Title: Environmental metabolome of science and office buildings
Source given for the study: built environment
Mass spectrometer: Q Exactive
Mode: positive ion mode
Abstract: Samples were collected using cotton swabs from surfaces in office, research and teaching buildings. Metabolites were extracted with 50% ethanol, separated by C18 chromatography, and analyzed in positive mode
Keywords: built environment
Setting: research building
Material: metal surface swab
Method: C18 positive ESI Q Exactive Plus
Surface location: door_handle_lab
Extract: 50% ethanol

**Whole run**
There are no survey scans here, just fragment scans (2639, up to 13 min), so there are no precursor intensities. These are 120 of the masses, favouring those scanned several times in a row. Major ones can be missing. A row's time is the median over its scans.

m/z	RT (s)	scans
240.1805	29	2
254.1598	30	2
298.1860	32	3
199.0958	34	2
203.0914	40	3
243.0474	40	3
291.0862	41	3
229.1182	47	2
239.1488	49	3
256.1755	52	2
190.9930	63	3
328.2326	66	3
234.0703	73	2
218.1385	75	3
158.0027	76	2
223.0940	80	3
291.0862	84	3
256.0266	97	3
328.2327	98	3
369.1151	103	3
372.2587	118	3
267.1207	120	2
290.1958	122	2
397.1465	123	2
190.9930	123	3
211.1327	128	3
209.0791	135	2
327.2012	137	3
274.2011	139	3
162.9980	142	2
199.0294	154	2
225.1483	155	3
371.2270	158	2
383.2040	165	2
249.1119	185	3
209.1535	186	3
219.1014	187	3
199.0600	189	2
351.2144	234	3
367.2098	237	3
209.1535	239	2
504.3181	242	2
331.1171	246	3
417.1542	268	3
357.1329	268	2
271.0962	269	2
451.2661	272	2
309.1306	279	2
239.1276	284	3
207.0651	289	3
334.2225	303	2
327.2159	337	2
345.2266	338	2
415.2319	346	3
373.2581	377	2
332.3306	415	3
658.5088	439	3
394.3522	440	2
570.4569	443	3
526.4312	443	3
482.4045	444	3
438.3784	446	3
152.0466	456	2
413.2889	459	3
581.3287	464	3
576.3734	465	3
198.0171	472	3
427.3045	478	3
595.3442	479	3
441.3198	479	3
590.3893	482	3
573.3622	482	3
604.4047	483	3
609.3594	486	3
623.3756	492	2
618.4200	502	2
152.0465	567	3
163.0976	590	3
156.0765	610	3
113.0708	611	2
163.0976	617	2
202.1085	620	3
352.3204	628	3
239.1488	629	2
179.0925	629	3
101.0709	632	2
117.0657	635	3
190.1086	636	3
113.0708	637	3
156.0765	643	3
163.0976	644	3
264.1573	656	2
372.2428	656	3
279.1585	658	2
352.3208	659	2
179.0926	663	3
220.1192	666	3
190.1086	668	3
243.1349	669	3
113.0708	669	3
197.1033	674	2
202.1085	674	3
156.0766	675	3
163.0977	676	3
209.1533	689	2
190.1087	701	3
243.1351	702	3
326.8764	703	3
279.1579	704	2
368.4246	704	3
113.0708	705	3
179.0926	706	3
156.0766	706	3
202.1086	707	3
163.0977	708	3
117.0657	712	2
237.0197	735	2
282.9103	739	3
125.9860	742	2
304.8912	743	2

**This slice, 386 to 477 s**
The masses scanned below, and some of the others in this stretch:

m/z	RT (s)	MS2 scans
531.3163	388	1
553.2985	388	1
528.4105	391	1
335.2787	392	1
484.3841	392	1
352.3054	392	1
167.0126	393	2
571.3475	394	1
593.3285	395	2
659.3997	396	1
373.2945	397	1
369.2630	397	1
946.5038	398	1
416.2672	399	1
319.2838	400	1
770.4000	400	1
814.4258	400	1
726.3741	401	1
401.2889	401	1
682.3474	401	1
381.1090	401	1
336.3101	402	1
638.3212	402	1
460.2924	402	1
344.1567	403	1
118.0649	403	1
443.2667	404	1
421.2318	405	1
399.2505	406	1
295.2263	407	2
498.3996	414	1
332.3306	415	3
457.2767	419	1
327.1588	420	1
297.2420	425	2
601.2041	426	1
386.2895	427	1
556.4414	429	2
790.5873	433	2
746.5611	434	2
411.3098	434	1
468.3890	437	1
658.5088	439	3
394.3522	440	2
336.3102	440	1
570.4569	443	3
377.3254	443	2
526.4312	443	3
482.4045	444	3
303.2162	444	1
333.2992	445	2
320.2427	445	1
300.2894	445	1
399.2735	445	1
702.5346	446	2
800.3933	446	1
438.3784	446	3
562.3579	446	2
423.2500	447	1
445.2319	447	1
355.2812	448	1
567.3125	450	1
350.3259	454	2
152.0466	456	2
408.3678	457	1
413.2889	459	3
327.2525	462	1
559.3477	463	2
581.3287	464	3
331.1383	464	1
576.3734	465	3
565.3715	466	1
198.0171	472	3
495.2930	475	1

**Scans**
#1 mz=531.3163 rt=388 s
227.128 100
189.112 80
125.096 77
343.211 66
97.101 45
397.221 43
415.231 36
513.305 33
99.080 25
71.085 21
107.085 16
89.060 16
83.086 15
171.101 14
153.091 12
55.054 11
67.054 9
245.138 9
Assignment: Ion formula C27H47O10+; adduct and structure open.
Peaks:
- 55.054 C4H7+
- 67.054 C5H7+
- 71.085 C5H11+
- 83.086 C6H11+
- 89.060 C4H9O2+
- 97.101 C7H13+
- 99.080 C6H11O+
- 107.085 C8H11+
- 125.096 C8H13O+
- 153.091 C9H13O2+
- 171.101 C9H15O3+
- 189.112 C9H17O4+
- 227.128 C12H19O4+
- 245.138 C12H21O5+
- 343.211 C18H31O6+
- 397.221 C21H33O7+
- 415.231 C21H35O8+
- 513.305 C27H45O9+ (H2O lost)

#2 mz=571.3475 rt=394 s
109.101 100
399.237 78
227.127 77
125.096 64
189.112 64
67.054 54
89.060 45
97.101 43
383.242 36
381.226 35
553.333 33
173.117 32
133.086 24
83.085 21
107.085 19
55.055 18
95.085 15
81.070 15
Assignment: Ion formula C30H51O10+; adduct and structure open.
Peaks:
- 55.055 C4H7+
- 67.054 C5H7+
- 81.070 C6H9+
- 83.085 C6H11+
- 89.060 C4H9O2+
- 95.085 C7H11+
- 97.101 C7H13+
- 107.085 C8H11+
- 109.101 C8H13+
- 125.096 C8H13O+
- 133.086 C6H13O3+
- 173.117 C9H17O3+
- 189.112 C9H17O4+
- 227.127 C12H19O4+
- 381.226 C21H33O6+
- 383.242 C21H35O6+
- 399.237 C21H35O7+

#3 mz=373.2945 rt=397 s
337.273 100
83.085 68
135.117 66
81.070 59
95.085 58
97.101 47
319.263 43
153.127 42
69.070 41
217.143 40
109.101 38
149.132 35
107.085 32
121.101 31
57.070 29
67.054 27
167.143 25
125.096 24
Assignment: Likely formula C21H40O5 ([M+H]+, ion C21H41O5+).
Peaks:
- 57.070 C4H9+
- 67.054 C5H7+
- 69.070 C5H9+
- 81.070 C6H9+
- 83.085 C6H11+
- 95.085 C7H11+
- 97.101 C7H13+
- 107.085 C8H11+
- 109.101 C8H13+
- 121.101 C9H13+
- 125.096 C8H13O+
- 135.117 C10H15+
- 149.132 C11H17+
- 153.127 C10H17O+
- 167.143 C11H19O+
- 217.143 C11H21O4+
- 319.263 C21H35O2+ (3 H2O lost)
- 337.273 C21H37O3+ (2 H2O lost)

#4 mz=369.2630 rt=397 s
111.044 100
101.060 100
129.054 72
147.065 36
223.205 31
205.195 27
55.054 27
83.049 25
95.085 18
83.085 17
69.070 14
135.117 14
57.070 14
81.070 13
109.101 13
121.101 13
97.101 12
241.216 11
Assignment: Ion formula C21H37O5+; adduct and structure open.
Peaks:
- 55.054 C4H7+
- 57.070 C4H9+
- 69.070 C5H9+
- 81.070 C6H9+
- 83.049 C5H7O+
- 83.085 C6H11+
- 95.085 C7H11+
- 97.101 C7H13+
- 101.060 C5H9O2+
- 109.101 C8H13+
- 111.044 C6H7O2+
- 121.101 C9H13+
- 129.054 C6H9O3+
- 135.117 C10H15+
- 147.065 C6H11O4+
- 205.195 C15H25+
- 223.205 C15H27O+
- 241.216 C15H29O2+

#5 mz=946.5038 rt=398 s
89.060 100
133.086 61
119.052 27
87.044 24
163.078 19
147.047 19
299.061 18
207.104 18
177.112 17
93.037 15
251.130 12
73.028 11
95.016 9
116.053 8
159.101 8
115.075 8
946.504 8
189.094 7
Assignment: Low-mass fragments fit 159.101 C8H15O3+, 133.086 C6H13O3+, 115.075 C6H11O2+, 89.060 C4H9O2+, 87.044 C4H7O2+, 73.028 C3H5O2+. Often a marker: 133.086 (polyethylene glycol unit), 89.060 (polyethylene glycol unit); isomers are possible.

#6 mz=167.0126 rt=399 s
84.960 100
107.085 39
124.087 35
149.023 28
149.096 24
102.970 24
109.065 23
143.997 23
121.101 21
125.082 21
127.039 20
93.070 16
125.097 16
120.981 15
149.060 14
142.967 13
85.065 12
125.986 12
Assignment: Reads as calcium adduct ion (CaC5H7N2O2+). This scan alone may not settle the call.

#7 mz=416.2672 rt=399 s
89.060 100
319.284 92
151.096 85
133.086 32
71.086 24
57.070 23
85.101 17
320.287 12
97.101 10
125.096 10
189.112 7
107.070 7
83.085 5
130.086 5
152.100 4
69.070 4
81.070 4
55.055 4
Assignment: [M+NH4]+ of C18H38O7S; a weak lead is 2-[2-(2-dodecoxyethoxy)ethoxy]ethyl hydrogen sulfate, CCCCCCCCCCCCOCCOCCOCCOS(=O)(=O)O or something close to it. Class: Organic sulfuric acids and derivatives.
Peaks:
- 57.070 C4H9+
- 69.070 C5H9+
- 71.086 C5H11+
- 83.085 C6H11+
- 85.101 C6H13+
- 89.060 C4H9O2+
- 97.101 C7H13+
- 107.070 C4H11O3+
- 125.096 C8H13O+
- 133.086 C6H13O3+
- 151.096 C6H15O4+
- 189.112 C9H17O4+
- 319.284 C18H39O4+ (H3NO3S lost)

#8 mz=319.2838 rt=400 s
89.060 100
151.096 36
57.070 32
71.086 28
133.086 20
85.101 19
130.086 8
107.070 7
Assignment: Neutral formula C18H38O4 ([M+H]+); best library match Triethylene Glycol Monododecyl Ether, SMILES CCCCCCCCCCCCOCCOCCOCCO. Chain, branch and double-bond positions are not determined.
Peaks:
- 57.070 C4H9+
- 71.086 C5H11+
- 85.101 C6H13+
- 107.070 C4H11O3+
- 151.096 C6H15O4+

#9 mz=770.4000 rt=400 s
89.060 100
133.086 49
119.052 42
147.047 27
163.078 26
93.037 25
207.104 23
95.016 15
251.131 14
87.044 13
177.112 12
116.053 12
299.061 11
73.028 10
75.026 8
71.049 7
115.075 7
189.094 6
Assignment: Low-mass fragments fit 133.086 C6H13O3+, 115.075 C6H11O2+, 89.060 C4H9O2+, 87.044 C4H7O2+, 73.028 C3H5O2+, 71.049 C4H7O+. Often a marker: 133.086 (polyethylene glycol unit), 89.060 (polyethylene glycol unit); isomers are possible.

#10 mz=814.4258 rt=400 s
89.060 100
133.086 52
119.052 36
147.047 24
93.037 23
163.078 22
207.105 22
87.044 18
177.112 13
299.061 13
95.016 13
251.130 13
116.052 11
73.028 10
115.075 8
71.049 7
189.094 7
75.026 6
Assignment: Low-mass fragments fit 133.086 C6H13O3+, 115.075 C6H11O2+, 89.060 C4H9O2+, 87.044 C4H7O2+, 73.028 C3H5O2+, 71.049 C4H7O+. Often a marker: 133.086 (polyethylene glycol unit), 89.060 (polyethylene glycol unit); isomers are possible.

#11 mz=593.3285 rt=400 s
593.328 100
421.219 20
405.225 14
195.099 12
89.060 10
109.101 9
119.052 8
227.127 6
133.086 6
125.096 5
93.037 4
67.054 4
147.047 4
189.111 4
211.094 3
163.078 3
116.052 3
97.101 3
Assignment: Tentative composition C30H50NaO10+.
Peaks:
- 67.054 C5H7+
- 89.060 C4H9O2+
- 97.101 C7H13+
- 109.101 C8H13+
- 125.096 C8H13O+
- 133.086 C6H13O3+
- 189.111 C9H17O4+
- 195.099 C9H16NaO3+
- 211.094 C9H16NaO4+
- 227.127 C12H19O4+
- 405.225 C21H34NaO6+
- 421.219 C21H34NaO7+
- 593.328 C30H50NaO10+ precursor

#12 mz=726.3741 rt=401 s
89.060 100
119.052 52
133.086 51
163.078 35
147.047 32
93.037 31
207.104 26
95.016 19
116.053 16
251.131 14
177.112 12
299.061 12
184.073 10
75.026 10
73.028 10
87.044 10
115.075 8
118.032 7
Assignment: Low-mass fragments fit 133.086 C6H13O3+, 115.075 C6H11O2+, 89.060 C4H9O2+, 87.044 C4H7O2+, 73.028 C3H5O2+. Often a marker: 133.086 (polyethylene glycol unit), 89.060 (polyethylene glycol unit); isomers are possible. Ranked ion formulas (unconfirmed): C33H60NO14S+ 0.11.

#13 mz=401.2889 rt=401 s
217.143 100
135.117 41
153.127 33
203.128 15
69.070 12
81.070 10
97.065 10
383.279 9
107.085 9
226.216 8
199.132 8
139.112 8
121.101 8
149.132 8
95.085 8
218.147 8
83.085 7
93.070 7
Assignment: Likely formula C22H40O6 ([M+H]+, ion C22H41O6+). This scan alone may not settle the call.
Peaks:
- 69.070 C5H9+
- 81.070 C6H9+
- 83.085 C6H11+
- 93.070 C7H9+
- 95.085 C7H11+
- 97.065 C6H9O+
- 107.085 C8H11+
- 121.101 C9H13+
- 135.117 C10H15+
- 139.112 C9H15O+
- 149.132 C11H17+
- 153.127 C10H17O+
- 199.132 C11H19O3+
- 203.128 C10H19O4+
- 217.143 C11H21O4+
- 383.279 C22H39O5+ (H2O lost)

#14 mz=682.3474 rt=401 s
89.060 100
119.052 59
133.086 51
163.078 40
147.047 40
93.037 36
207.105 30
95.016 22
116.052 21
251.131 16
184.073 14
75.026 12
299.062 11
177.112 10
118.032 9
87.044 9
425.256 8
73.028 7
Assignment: Low-mass fragments fit 133.086 C6H13O3+, 89.060 C4H9O2+, 87.044 C4H7O2+, 73.028 C3H5O2+. Often a marker: 133.086 (polyethylene glycol unit), 89.060 (polyethylene glycol unit); isomers are possible.

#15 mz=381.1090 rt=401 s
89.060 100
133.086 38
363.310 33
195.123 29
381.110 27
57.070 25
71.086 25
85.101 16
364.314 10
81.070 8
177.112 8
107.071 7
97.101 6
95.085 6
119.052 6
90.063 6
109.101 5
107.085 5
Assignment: Low-mass fragments fit 133.086 C6H13O3+, 109.101 C8H13+, 107.071 C4H11O3+, 97.101 C7H13+, 95.085 C7H11+, 89.060 C4H9O2+, 85.101 C6H13+, 81.070 C6H9+, 71.086 C5H11+, 57.070 C4H9+. Often a marker: 133.086 (polyethylene glycol unit), 89.060 (polyethylene glycol unit); isomers are possible.

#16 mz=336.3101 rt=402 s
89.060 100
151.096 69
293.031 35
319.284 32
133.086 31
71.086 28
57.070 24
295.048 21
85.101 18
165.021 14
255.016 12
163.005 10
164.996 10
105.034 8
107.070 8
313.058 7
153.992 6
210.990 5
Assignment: Comes out with scan 8, and the two masses fit one molecule, C18H38O4, as [M+H]+ there and [M+NH4]+ here. [M+NH4]+ of C18H38O4; a weak lead is Triethylene Glycol Monododecyl Ether, CCCCCCCCCCCCOCCOCCOCCO or something close to it.
Peaks:
- 57.070 C4H9+
- 71.086 C5H11+
- 85.101 C6H13+
- 107.070 C4H11O3+
- 151.096 C6H15O4+
- 319.284 C18H39O4+ (NH3 lost)

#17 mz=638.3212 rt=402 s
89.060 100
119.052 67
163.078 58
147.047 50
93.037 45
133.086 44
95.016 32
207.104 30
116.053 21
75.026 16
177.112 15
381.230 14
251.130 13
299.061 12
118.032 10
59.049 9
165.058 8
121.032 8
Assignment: Low-mass fragments fit 133.086 C6H13O3+, 89.060 C4H9O2+, 59.049 C3H7O+. Often a marker: 133.086 (polyethylene glycol unit), 89.060 (polyethylene glycol unit); isomers are possible.

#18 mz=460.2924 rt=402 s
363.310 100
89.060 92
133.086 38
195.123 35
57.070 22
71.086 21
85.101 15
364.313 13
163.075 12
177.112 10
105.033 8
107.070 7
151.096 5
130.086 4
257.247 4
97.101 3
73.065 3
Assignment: [M+NH4]+ of C20H42O8S; a weak lead is CCCCCCCCCCCCOCCOCCOCCOCCOS(=O)(=O)O or something close to it. Class: Organic sulfuric acids and derivatives.
Peaks:
- 57.070 C4H9+
- 71.086 C5H11+
- 85.101 C6H13+
- 89.060 C4H9O2+
- 105.033 C7H5O+
- 107.070 C4H11O3+
- 133.086 C6H13O3+
- 151.096 C6H15O4+
- 163.075 C10H11O2+
- 177.112 C8H17O4+
- 195.123 C8H19O5+
- 363.310 C20H43O5+ (H3NO3S lost)

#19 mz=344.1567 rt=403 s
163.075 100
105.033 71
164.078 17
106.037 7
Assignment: [M+H]+ of C20H22O5; best candidate, uncertain: Di(propylene glycol) dibenzoate, CC(COCC(C)OC(=O)c1ccccc1)OC(=O)c1ccccc1. What was isolated is the M+1 isotope of that ion.

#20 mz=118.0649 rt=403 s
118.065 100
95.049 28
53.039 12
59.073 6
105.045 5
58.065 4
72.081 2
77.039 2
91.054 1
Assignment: Tentative composition C8H8N+.

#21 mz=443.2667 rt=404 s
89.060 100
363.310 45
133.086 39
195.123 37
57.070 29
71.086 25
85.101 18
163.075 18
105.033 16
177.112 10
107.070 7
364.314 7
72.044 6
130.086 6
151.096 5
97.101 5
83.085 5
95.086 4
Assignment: Appears at about the same time as scan 18, and together they fit one molecule, C20H42O8S, as [M+NH4]+ there and [M+H]+ here. [M+H]+ of C20H42O8S; a weak lead is CCCCCCCCCCCCOCCOCCOCCOCCOS(=O)(=O)O or something close to it.
Peaks:
- 57.070 C4H9+
- 71.086 C5H11+
- 83.085 C6H11+
- 85.101 C6H13+
- 89.060 C4H9O2+
- 97.101 C7H13+
- 105.033 C7H5O+
- 107.070 C4H11O3+
- 133.086 C6H13O3+
- 151.096 C6H15O4+
- 163.075 C10H11O2+
- 177.112 C8H17O4+
- 195.123 C8H19O5+
- 363.310 C20H43O5+ (SO3 lost)

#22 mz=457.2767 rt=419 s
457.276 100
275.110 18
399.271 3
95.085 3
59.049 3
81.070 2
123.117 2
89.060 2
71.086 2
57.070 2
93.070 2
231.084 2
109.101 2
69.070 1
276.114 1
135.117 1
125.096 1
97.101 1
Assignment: Low-mass fragments fit 135.117 C10H15+, 125.096 C8H13O+, 123.117 C9H15+, 109.101 C8H13+, 97.101 C7H13+, 95.085 C7H11+, 93.070 C7H9+, 89.060 C4H9O2+, 81.070 C6H9+, 71.086 C5H11+, 69.070 C5H9+, 59.049 C3H7O+, 57.070 C4H9+. Ranked ion formulas (unconfirmed): C28H41O3S+ 0.28.

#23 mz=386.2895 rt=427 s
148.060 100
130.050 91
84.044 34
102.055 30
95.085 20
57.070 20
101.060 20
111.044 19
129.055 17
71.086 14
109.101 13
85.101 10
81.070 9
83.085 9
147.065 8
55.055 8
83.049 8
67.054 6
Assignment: Likely formula C21H39NO5 ([M+H]+, ion C21H40NO5+). Class: Carboxylic acids and derivatives.
Ranked candidates for C21H39NO5 [M+H]+:
- N-Palmitoyl glutamic acid, CCCCCCCCCCCCCCCC(=O)NC(CCC(=O)O)C(=O)O 0.20
- other 0.80
Peaks:
- 55.055 C4H7+
- 57.070 C4H9+
- 67.054 C5H7+
- 71.086 C5H11+
- 81.070 C6H9+
- 83.049 C5H7O+
- 83.085 C6H11+
- 84.044 C4H6NO+
- 85.101 C6H13+
- 95.085 C7H11+
- 101.060 C5H9O2+
- 102.055 C4H8NO2+
- 109.101 C8H13+
- 111.044 C6H7O2+
- 129.055 C6H9O3+
- 130.050 C5H8NO3+
- 147.065 C6H11O4+
- 148.060 C5H10NO4+

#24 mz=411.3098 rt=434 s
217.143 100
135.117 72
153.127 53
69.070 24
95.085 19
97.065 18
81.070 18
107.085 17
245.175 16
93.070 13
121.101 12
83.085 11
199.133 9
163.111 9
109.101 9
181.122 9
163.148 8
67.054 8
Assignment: Likely formula C24H42O5 ([M+H]+, ion C24H43O5+).
Peaks:
- 67.054 C5H7+
- 69.070 C5H9+
- 81.070 C6H9+
- 83.085 C6H11+
- 93.070 C7H9+
- 95.085 C7H11+
- 97.065 C6H9O+
- 107.085 C8H11+
- 109.101 C8H13+
- 121.101 C9H13+
- 135.117 C10H15+
- 153.127 C10H17O+
- 163.111 C11H15O+
- 163.148 C12H19+
- 181.122 C11H17O2+
- 199.133 C11H19O3+
- 217.143 C11H21O4+
- 245.175 C13H25O4+

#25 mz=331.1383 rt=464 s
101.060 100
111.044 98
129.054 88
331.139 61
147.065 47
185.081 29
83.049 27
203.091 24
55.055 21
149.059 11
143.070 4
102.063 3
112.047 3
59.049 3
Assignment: Tentative composition C15H23O8+.
Peaks:
- 55.055 C4H7+
- 83.049 C5H7O+
- 101.060 C5H9O2+
- 111.044 C6H7O2+
- 129.054 C6H9O3+
- 143.070 C7H11O3+
- 147.065 C6H11O4+
- 149.059 C9H9O2+
- 185.081 C9H13O4+
- 203.091 C9H15O5+
- 331.139 C15H23O8+ precursor

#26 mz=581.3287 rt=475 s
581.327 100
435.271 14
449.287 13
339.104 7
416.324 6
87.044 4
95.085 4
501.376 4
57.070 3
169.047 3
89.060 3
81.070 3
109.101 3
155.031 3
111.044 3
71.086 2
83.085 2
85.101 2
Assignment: Tentative composition C29H50NaO10+.
Peaks:
- 57.070 C4H9+
- 71.086 C5H11+
- 81.070 C6H9+
- 83.085 C6H11+
- 85.101 C6H13+
- 87.044 C4H7O2+
- 89.060 C4H9O2+
- 95.085 C7H11+
- 109.101 C8H13+
- 111.044 C6H7O2+
- 155.031 C5H8NaO4+
- 169.047 C6H10NaO4+
- 339.104 C14H20NaO8+
- 435.271 C23H40NaO6+
- 449.287 C24H42NaO6+
- 581.327 C29H50NaO10+ precursor

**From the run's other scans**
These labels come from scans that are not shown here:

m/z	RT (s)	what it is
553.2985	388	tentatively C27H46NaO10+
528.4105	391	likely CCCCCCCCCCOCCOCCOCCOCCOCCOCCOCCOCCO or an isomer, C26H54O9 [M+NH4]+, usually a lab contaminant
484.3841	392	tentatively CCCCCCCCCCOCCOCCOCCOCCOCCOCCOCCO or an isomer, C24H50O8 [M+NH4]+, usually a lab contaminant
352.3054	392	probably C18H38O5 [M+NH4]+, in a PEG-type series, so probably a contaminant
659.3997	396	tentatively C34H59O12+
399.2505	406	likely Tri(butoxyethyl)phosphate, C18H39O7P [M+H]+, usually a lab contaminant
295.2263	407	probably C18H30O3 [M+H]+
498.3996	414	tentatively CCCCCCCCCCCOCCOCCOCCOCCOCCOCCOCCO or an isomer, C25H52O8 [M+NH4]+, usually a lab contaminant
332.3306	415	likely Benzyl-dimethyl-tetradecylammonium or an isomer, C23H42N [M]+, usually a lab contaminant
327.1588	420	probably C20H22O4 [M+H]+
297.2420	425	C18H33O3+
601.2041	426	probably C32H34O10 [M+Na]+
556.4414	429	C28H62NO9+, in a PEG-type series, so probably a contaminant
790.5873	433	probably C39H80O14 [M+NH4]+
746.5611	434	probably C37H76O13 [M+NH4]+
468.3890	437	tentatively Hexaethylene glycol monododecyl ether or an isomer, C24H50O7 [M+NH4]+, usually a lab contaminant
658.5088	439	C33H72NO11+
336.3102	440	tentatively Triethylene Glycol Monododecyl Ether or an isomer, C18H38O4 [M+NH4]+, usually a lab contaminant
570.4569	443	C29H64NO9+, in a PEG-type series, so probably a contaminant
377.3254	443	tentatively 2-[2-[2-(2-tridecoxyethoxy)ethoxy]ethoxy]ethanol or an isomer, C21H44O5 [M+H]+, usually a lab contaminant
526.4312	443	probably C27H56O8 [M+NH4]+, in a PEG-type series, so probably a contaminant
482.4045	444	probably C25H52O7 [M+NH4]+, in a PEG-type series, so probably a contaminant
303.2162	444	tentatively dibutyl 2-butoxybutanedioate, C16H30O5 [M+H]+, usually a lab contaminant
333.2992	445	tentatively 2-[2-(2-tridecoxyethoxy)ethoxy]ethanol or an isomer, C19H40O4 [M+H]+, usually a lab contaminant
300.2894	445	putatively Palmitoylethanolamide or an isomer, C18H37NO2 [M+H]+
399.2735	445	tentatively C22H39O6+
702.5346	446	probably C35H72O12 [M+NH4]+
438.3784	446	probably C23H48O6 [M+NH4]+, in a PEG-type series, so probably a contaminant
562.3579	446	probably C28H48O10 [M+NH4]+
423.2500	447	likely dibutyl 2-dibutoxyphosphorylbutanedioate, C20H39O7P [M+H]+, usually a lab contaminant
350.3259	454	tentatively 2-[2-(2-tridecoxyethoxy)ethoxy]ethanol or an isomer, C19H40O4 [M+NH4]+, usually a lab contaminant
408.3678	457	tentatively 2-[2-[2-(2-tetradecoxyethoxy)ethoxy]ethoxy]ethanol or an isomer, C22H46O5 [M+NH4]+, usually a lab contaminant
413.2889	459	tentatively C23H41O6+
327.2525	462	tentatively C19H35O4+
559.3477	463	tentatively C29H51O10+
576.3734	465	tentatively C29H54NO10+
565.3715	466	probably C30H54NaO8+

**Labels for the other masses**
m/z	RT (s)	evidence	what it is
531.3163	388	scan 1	C27H47O10+
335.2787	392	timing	probably [M+H]+ of the molecule that gives 352.3054 (C18H38O5), in a PEG-type series, so probably a contaminant
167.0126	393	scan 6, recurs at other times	probably a calcium adduct ion (perhaps background, or a peak's tail)
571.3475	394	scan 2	C30H51O10+
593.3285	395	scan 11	tentatively C30H50NaO10+
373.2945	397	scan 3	probably C21H40O5 [M+H]+
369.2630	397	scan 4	C21H37O5+
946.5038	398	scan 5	unknown
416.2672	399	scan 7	tentatively 2-[2-(2-dodecoxyethoxy)ethoxy]ethyl hydrogen sulfate or an isomer, C18H38O7S [M+NH4]+, usually a lab contaminant
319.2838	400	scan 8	putatively Triethylene Glycol Monododecyl Ether or an isomer, C18H38O4 [M+H]+, usually a lab contaminant
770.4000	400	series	probably a PEG-type polymer or detergent, one of a series with steps of C2H4O
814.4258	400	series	probably a PEG-type polymer or detergent, one of a series with steps of C2H4O
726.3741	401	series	probably a PEG-type polymer or detergent, one of a series with steps of C2H4O
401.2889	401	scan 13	probably C22H40O6 [M+H]+
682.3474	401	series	probably a PEG-type polymer or detergent, one of a series with steps of C2H4O
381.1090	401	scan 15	unknown
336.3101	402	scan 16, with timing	probably [M+NH4]+ of the molecule that gives 319.2838 (putatively Triethylene Glycol Monododecyl Ether or an isomer), usually a lab contaminant
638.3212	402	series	probably a PEG-type polymer or detergent, one of a series with steps of C2H4O
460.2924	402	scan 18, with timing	probably [M+NH4]+ of the molecule that gives 443.2667 (tentatively CCCCCCCCCCCCOCCOCCOCCOCCOS(=O)(=O)O or an isomer), usually a lab contaminant
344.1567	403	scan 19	perhaps an isotope peak of C20H23O5+
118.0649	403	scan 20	tentatively C8H8N+
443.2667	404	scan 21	tentatively CCCCCCCCCCCCOCCOCCOCCOCCOS(=O)(=O)O or an isomer, C20H42O8S [M+H]+, usually a lab contaminant
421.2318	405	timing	probably [M+Na]+ of the molecule that gives 399.2505 (likely Tri(butoxyethyl)phosphate), usually a lab contaminant
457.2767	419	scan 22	unknown
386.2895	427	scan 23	probably C21H39NO5 [M+H]+
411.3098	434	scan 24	probably C24H42O5 [M+H]+
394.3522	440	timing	probably [M+NH4]+ of the molecule that gives 377.3254 (C21H44O5), usually a lab contaminant
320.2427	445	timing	probably [M+NH4]+ of the molecule that gives 303.2162 (tentatively dibutyl 2-butoxybutanedioate), usually a lab contaminant
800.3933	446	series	probably a PEG-type polymer or detergent, one of a series with steps of C2H4O
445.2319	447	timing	probably [M+Na]+ of the molecule that gives 423.2500 (likely dibutyl 2-dibutoxyphosphorylbutanedioate), usually a lab contaminant
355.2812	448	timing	probably [M+Na]+ of the molecule that gives 333.2992 (tentatively 2-[2-(2-tridecoxyethoxy)ethoxy]ethanol or an isomer), usually a lab contaminant
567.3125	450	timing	probably [M+Na]+ of the molecule that gives 562.3579 (C28H48O10)
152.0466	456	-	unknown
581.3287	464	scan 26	tentatively C29H50NaO10+
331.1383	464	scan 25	tentatively C15H23O8+
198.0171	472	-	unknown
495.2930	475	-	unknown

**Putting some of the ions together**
- At 392 s, 2 masses probably come from one molecule, C18H38O5, in a PEG-type series, so probably a contaminant: 352.3054 [M+NH4]+ and 335.2787 [M+H]+.
- At 400 s, 2 masses probably come from one molecule, putatively Triethylene Glycol Monododecyl Ether or an isomer (C18H38O4), usually a lab contaminant: 319.2838 [M+H]+ and 336.3101 [M+NH4]+.
- At 404 s, 2 masses probably come from one molecule, tentatively CCCCCCCCCCCCOCCOCCOCCOCCOS(=O)(=O)O or an isomer (C20H42O8S), usually a lab contaminant: 443.2667 [M+H]+ and 460.2924 [M+NH4]+.
- At 406 s, 2 masses probably come from one molecule, likely Tri(butoxyethyl)phosphate (C18H39O7P), usually a lab contaminant: 399.2505 [M+H]+ and 421.2318 [M+Na]+.
- At 443 s, 2 masses probably come from one molecule, tentatively 2-[2-[2-(2-tridecoxyethoxy)ethoxy]ethoxy]ethanol or an isomer (C21H44O5), usually a lab contaminant: 377.3254 [M+H]+ and 394.3522 [M+NH4]+.
- At 444 s, 2 masses probably come from one molecule, tentatively dibutyl 2-butoxybutanedioate (C16H30O5), usually a lab contaminant: 303.2162 [M+H]+ and 320.2427 [M+NH4]+.
- At 445 s, 2 masses probably come from one molecule, tentatively 2-[2-(2-tridecoxyethoxy)ethoxy]ethanol or an isomer (C19H40O4), usually a lab contaminant: 333.2992 [M+H]+ and 355.2812 [M+Na]+.
- At 446 s, 2 masses probably come from one molecule, C28H48O10: 562.3579 [M+NH4]+ and 567.3125 [M+Na]+.
- At 447 s, 2 masses probably come from one molecule, likely dibutyl 2-dibutoxyphosphorylbutanedioate (C20H39O7P), usually a lab contaminant: 423.2500 [M+H]+ and 445.2319 [M+Na]+.